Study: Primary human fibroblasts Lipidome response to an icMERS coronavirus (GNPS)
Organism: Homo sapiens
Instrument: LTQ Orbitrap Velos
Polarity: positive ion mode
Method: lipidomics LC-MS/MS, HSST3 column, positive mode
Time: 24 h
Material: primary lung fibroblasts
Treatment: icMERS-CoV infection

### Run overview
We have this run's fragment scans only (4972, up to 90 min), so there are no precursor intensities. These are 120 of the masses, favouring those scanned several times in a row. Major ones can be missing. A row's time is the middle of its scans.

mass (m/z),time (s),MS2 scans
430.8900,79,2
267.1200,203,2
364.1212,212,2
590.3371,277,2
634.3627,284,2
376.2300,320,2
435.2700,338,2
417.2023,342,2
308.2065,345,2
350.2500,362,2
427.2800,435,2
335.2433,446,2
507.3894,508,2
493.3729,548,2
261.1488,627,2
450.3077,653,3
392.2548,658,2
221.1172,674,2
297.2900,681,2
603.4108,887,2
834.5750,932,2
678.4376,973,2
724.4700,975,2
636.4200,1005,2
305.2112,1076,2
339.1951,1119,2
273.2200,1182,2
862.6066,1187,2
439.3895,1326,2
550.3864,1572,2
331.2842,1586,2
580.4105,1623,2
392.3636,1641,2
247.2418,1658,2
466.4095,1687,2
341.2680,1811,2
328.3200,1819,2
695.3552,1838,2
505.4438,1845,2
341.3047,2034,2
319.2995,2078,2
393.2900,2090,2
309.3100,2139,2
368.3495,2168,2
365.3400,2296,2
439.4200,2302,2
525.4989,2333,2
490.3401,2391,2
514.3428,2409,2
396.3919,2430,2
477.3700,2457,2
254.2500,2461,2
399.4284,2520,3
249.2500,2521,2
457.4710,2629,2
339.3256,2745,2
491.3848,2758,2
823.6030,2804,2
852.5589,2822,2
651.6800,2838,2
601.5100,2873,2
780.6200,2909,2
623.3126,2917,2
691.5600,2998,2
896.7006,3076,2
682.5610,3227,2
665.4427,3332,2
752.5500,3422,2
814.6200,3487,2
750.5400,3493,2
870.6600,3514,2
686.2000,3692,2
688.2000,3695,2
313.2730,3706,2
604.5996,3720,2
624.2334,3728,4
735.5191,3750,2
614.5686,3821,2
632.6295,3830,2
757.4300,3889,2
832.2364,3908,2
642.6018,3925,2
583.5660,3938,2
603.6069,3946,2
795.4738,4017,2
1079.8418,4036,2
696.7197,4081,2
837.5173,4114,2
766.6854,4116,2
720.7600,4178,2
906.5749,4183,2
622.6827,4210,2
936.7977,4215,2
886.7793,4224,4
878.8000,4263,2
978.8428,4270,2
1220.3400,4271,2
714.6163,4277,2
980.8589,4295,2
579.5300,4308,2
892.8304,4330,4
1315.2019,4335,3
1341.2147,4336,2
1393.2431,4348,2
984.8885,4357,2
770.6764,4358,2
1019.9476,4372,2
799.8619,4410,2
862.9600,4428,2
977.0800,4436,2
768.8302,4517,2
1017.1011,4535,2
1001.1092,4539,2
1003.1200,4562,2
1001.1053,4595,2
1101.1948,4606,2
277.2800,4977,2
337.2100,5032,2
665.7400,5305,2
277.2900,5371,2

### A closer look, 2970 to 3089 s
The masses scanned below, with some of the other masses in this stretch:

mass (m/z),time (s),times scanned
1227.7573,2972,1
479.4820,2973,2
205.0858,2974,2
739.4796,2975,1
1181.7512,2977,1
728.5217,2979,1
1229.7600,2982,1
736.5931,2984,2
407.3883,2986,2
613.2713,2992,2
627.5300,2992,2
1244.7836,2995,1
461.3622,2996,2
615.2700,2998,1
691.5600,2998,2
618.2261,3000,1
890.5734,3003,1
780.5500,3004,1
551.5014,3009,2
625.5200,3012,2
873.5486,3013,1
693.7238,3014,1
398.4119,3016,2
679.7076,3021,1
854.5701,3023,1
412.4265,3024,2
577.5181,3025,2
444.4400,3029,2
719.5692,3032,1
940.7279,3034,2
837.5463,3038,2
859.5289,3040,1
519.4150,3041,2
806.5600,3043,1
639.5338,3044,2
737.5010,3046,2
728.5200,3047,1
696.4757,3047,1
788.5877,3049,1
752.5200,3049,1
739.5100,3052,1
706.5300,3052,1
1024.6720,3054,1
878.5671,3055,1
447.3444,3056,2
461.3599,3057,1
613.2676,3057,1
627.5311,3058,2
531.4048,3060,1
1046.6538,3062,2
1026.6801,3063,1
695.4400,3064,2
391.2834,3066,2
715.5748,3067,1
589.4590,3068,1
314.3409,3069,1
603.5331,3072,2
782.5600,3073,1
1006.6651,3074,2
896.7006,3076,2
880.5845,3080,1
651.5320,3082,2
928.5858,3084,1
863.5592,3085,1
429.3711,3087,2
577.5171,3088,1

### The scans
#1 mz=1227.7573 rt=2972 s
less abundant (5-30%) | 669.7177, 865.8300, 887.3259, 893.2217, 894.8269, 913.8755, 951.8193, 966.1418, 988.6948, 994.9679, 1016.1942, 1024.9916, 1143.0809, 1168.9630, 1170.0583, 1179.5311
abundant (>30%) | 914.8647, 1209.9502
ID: Best ion formula, uncertain: C60H111N2O23+. This ion alone may not settle the call. Some main peaks are unassigned, so the spectrum may be mixed.

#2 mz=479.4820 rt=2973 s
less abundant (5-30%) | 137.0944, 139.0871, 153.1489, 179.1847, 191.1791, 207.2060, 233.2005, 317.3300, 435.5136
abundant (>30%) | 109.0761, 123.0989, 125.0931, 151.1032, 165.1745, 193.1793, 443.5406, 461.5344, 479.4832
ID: By mass alone: 109.0761 C6H9N2+. Formula: undetermined. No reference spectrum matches.

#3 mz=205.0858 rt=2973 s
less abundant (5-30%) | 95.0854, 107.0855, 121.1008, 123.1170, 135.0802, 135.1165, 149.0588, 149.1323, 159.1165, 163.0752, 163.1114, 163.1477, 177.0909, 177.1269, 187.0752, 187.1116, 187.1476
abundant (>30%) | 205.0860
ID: The ion is C12H13O3+.

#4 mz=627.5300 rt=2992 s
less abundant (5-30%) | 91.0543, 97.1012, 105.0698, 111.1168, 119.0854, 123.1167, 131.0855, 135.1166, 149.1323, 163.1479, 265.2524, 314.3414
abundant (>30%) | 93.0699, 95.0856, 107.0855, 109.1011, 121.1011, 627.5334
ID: Likely formula C41H72O5 ([M+H-H2O]+, ion C41H71O4+). Estimated probability 0.84. Class: Glycerolipids. A better scan would help confirm this.
Peak assignments:
627.5334: C41H71O4+ precursor
265.2524: C18H33O+
163.1479: C12H19+
149.1323: C11H17+
135.1166: C10H15+
131.0855: C10H11+
123.1167: C9H15+
121.1011: C9H13+
119.0854: C9H11+
111.1168: C8H15+
109.1011: C8H13+
107.0855: C8H11+
105.0698: C8H9+
97.1012: C7H13+
95.0856: C7H11+
93.0699: C7H9+
91.0543: C7H7+

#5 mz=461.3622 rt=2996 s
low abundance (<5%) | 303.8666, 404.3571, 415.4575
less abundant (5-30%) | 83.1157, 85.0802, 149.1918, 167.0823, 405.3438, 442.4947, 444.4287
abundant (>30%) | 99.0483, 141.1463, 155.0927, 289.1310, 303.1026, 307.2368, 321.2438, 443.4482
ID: The ion is C29H49O4+. A better scan would help confirm this. Some main peaks are unassigned, so the spectrum may be mixed.

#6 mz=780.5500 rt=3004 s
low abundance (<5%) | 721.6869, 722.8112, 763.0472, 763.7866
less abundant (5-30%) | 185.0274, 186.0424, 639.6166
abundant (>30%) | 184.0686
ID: The ion is C44H79NO8P+. Some main peaks are unassigned, so the spectrum may be mixed.

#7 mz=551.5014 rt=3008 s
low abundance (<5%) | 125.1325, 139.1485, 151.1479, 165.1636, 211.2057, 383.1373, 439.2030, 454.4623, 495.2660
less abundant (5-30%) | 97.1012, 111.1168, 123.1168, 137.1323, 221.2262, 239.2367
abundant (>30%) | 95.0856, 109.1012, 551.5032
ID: The ion is C35H67O4+. Estimated probability 1.00. Class: Glycerolipids.
Peak assignments:
551.5032: C35H67O4+ precursor
239.2367: C16H31O+
221.2262: C16H29+
165.1636: C12H21+
151.1479: C11H19+
137.1323: C10H17+
125.1325: C9H17+
123.1168: C9H15+
111.1168: C8H15+
109.1012: C8H13+
97.1012: C7H13+
95.0856: C7H11+

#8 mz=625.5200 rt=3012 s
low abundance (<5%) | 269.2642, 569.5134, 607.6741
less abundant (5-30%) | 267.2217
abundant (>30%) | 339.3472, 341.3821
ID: The ion is C41H69O4+. A better scan would help confirm this. Some main peaks are unassigned, so the spectrum may be mixed.

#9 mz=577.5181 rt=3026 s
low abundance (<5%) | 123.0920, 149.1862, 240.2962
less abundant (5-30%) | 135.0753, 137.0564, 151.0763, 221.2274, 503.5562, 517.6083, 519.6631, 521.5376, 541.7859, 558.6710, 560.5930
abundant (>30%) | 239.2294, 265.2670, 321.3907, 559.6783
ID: The ion is C37H69O4+. A better scan would help confirm this.

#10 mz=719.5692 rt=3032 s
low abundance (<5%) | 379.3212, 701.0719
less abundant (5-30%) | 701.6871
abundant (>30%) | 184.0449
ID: Best ion formula, uncertain: C39H80N2O7P+.

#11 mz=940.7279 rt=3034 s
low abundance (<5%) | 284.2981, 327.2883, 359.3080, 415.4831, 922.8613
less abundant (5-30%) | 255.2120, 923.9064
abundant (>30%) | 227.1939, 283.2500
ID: The ion is C50H102NO14+. Estimated probability 0.94. Class: Glycerolipids. A better scan would help confirm this.
Peak assignments:
255.2120: C19H27+

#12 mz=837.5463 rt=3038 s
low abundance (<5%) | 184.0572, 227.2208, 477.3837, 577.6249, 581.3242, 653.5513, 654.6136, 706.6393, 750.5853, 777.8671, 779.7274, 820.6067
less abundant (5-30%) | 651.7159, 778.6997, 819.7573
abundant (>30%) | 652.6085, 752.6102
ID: Tentatively the lipid PS 40:6 (C46H78NO10P, [M+H]+). What was isolated is the M+1 isotope of that ion. Estimated probability 0.54.

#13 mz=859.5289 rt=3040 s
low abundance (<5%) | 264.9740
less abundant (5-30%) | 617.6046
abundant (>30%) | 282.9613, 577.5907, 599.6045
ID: Likely formula C43H81O13P ([M+Na]+, ion C43H81NaO13P+). Estimated probability 0.81. Class: Glycerophospholipids. A better scan would help confirm this.
Peak assignments:
577.5907: C39H77O2+

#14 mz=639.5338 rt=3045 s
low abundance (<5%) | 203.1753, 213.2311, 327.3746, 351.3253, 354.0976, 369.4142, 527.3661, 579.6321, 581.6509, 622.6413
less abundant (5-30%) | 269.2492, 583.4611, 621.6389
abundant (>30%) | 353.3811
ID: Best ion formula, uncertain: C42H71O4+.
Peak assignments:
353.3811: C24H49O+
269.2492: C17H33O2+

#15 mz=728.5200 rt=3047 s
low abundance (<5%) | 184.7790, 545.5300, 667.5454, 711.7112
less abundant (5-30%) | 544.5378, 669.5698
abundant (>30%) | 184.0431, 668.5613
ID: Best ion formula, uncertain: C40H75NO8P+. Estimated probability 0.72. Class: Glycerophospholipids.

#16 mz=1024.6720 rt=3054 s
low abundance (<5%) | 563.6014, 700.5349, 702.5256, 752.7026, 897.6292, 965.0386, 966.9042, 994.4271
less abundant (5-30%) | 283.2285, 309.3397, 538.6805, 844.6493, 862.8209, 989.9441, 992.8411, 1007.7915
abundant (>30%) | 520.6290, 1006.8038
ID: Best ion formula, uncertain: C52H98NO18+. This ion alone may not settle the call. Some main peaks are unassigned, so the spectrum may be mixed.

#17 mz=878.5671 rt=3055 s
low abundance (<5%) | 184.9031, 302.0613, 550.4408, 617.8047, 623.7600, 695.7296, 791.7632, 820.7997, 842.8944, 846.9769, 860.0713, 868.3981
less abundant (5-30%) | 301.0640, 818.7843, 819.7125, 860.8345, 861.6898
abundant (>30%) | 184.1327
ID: Tentatively the lipid PC 44:12 (C52H80NO8P, [M+H]+). A better scan would help confirm this. Estimated probability 0.56.
Peak assignments:
184.1327: C10H18NO2+

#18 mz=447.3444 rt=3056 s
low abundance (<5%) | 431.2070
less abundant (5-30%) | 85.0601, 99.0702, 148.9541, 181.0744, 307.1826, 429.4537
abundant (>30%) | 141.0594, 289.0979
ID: Best ion formula, uncertain: C28H47O4+. A better scan would help confirm this. Some main peaks are unassigned, so the spectrum may be mixed.

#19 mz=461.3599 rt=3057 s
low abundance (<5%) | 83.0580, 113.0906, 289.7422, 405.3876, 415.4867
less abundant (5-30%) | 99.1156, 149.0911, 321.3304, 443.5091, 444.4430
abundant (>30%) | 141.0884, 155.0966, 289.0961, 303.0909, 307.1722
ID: The ion is C29H49O4+. A better scan would help confirm this. Some main peaks are unassigned, so the spectrum may be mixed.

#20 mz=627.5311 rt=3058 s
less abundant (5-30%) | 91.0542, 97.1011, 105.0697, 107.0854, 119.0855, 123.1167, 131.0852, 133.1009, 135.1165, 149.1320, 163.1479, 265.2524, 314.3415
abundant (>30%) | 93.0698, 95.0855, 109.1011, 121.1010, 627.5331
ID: Likely formula C41H72O5 ([M+H-H2O]+, ion C41H71O4+). Estimated probability 0.84. Class: Glycerolipids. A better scan would help confirm this.
Peak assignments:
627.5331: C41H71O4+ precursor
265.2524: C18H33O+
163.1479: C12H19+
149.1320: C11H17+
135.1165: C10H15+
133.1009: C10H13+
131.0852: C10H11+
123.1167: C9H15+
121.1010: C9H13+
119.0855: C9H11+
109.1011: C8H13+
107.0854: C8H11+
105.0697: C8H9+
97.1011: C7H13+
95.0855: C7H11+
93.0698: C7H9+
91.0542: C7H7+

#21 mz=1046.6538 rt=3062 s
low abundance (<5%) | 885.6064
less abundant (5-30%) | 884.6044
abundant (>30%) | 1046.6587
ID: Likely formula C52H97NO18 ([M+Na]+, ion C52H97NNaO18+). Estimated probability 0.83.
Candidates for C52H97NO18 [M+Na]+, with the chance of each:
CCCCCCCCCCCCCC=CC(O)C(COC1OC(CO)C(OC2OC(CO)C(OC3OC(CO)C(O)C(O)C3O)C(O)C2O)C(O)C1O)NC(=O)CCCCCCCCCCCCCCC: 0.11
iGb3Cer d18:1/16:0, CCCCCCCCCCCCCC=CC(O)C(COC1OC(CO)C(OC2OC(CO)C(O)C(OC3OC(CO)C(O)C(O)C3O)C2O)C(O)C1O)NC(=O)CCCCCCCCCCCCCCC: 0.07
none of these: 0.82
Peak assignments:
1046.6587: C52H97NNaO18+ precursor
884.6044: C46H87NNaO13+ (loss of C6H10O5)

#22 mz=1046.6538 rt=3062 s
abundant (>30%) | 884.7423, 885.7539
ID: Best ion formula, uncertain: C52H97NNaO18+. A better scan would help confirm this.

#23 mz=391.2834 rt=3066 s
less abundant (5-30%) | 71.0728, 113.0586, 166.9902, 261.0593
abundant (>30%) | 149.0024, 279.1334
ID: Best ion formula, uncertain: C24H39O4+. A better scan would help confirm this. Some main peaks are unassigned, so the spectrum may be mixed.

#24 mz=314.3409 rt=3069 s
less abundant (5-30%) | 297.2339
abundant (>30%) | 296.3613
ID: Best ion formula, uncertain: C20H44NO+. A better scan would help confirm this.

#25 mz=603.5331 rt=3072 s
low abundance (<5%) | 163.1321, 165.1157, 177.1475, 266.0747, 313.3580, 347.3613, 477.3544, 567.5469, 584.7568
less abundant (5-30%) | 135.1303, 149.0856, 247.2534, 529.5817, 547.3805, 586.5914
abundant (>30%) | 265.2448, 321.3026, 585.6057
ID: Best ion formula, uncertain: C39H71O4+.

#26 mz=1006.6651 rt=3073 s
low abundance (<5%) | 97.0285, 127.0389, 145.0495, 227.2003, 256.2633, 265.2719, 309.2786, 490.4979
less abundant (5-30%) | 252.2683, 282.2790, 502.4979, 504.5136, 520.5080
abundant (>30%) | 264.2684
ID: Likely formula C52H97NO18 ([M+H-H2O]+, ion C52H96NO17+). Estimated probability 0.98. Class: Sphingolipids.
Candidates for C52H97NO18 [M+H-H2O]+, with the chance of each:
CCCCCCCCCCCCCC=CC(O)C(COC1OC(CO)C(OC2OC(CO)C(OC3OC(CO)C(O)C(O)C3O)C(O)C2O)C(O)C1O)NC(=O)CCCCCCCCCCCCCCC: 0.24
iGb3Cer d18:1/16:0, CCCCCCCCCCCCCC=CC(O)C(COC1OC(CO)C(OC2OC(CO)C(O)C(OC3OC(CO)C(O)C(O)C3O)C2O)C(O)C1O)NC(=O)CCCCCCCCCCCCCCC: 0.06
CCCCCCCCCCCCCC=CC(O)C(COC1OC(COC2OC(COC3OC(CO)C(O)C(O)C3O)C(O)C(O)C2O)C(O)C(O)C1O)NC(=O)CCCCCCCCCCCCCCC: 0.04
none of these: 0.66
Peak assignments:
504.5136: C34H66NO+
502.4979: C34H64NO+
282.2790: C18H36NO+
264.2684: C18H34N+
252.2683: C17H34N+

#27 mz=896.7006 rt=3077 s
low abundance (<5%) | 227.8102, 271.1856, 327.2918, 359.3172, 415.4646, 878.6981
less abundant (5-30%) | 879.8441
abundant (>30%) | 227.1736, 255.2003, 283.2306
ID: Best ion formula, uncertain: C48H98NO13+. A better scan would help confirm this. Estimated probability 0.78.

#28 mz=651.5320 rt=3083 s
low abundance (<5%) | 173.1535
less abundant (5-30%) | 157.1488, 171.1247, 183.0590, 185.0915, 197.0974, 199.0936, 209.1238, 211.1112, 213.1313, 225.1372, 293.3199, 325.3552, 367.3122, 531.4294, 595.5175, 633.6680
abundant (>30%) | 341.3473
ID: The ion is C43H71O4+. A better scan would help confirm this. Some main peaks are unassigned, so the spectrum may be mixed.

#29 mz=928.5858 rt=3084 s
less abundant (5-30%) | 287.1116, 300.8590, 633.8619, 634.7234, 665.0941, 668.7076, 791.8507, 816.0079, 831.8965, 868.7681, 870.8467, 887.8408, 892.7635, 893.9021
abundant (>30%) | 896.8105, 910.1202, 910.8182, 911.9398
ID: Best ion formula, uncertain: C49H87NO13P+. A better scan would help confirm this. Some main peaks are unassigned, so the spectrum may be mixed.

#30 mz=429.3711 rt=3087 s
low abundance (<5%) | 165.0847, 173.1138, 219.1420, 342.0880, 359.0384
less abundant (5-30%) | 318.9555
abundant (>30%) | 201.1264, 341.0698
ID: Likely siloxane background ion. A better scan would help confirm this. Estimated probability 0.93.

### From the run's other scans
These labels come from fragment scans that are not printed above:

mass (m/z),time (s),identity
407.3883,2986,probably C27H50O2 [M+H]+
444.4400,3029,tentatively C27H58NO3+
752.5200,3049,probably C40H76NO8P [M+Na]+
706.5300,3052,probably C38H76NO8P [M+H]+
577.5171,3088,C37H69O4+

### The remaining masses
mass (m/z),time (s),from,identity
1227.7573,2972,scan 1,tentatively C60H111N2O23+ (the spectrum may be mixed)
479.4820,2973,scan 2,unknown
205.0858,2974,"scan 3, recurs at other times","probably C12H13O3+ (perhaps background, or a peak's tail)"
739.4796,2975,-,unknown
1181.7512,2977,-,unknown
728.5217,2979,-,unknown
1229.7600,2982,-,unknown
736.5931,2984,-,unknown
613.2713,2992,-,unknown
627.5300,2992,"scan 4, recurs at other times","probably C41H72O5 [M+H-H2O]+ (perhaps background, or a peak's tail)"
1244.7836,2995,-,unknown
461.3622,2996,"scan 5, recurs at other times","probably C29H49O4+ (the spectrum may be mixed) (perhaps background, or a peak's tail)"
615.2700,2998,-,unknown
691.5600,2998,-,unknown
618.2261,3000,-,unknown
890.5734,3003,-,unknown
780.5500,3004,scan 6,probably C44H79NO8P+ (the spectrum may be mixed)
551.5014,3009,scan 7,C35H67O4+
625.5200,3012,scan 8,probably C41H69O4+ (the spectrum may be mixed)
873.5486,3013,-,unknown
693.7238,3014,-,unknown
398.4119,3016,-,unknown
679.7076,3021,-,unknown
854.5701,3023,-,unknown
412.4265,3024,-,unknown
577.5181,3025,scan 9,probably C37H69O4+
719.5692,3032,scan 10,tentatively C39H80N2O7P+
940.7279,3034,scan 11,probably C50H102NO14+
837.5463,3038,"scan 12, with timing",probably [M+H]+ of the molecule that gives 859.5289 (C43H81O13P)
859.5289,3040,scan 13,probably C43H81O13P [M+Na]+
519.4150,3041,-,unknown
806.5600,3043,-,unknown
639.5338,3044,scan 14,tentatively C42H71O4+
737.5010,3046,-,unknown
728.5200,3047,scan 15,tentatively C40H75NO8P+
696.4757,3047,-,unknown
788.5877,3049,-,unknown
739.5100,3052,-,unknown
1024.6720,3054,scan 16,tentatively C52H98NO18+ (the spectrum may be mixed)
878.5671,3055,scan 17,"tentatively PC 44:12, C52H80NO8P [M+H]+"
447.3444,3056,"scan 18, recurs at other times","tentatively C28H47O4+ (the spectrum may be mixed) (perhaps background, or a peak's tail)"
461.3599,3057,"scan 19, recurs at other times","probably C29H49O4+ (the spectrum may be mixed) (perhaps background, or a peak's tail)"
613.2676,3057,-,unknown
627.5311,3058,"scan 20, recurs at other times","probably C41H72O5 [M+H-H2O]+ (perhaps background, or a peak's tail)"
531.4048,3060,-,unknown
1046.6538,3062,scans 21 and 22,probably C52H97NO18 [M+Na]+
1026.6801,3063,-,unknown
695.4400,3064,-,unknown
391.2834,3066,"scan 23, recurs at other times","tentatively C24H39O4+ (the spectrum may be mixed) (perhaps background, or a peak's tail)"
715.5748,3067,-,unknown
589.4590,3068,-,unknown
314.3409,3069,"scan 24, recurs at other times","tentatively C20H44NO+ (perhaps background, or a peak's tail)"
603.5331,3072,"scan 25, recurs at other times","tentatively C39H71O4+ (perhaps background, or a peak's tail)"
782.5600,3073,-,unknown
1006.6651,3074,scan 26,probably C52H97NO18 [M+H-H2O]+
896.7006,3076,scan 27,tentatively C48H98NO13+
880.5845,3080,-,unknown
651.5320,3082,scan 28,probably C43H71O4+ (the spectrum may be mixed)
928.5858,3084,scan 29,tentatively C49H87NO13P+ (the spectrum may be mixed)
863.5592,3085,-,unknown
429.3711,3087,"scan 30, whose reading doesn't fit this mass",unknown

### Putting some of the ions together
- At 3040 s, 2 masses probably come from one molecule, C43H81O13P: 859.5289 [M+Na]+ and 837.5463 [M+H]+.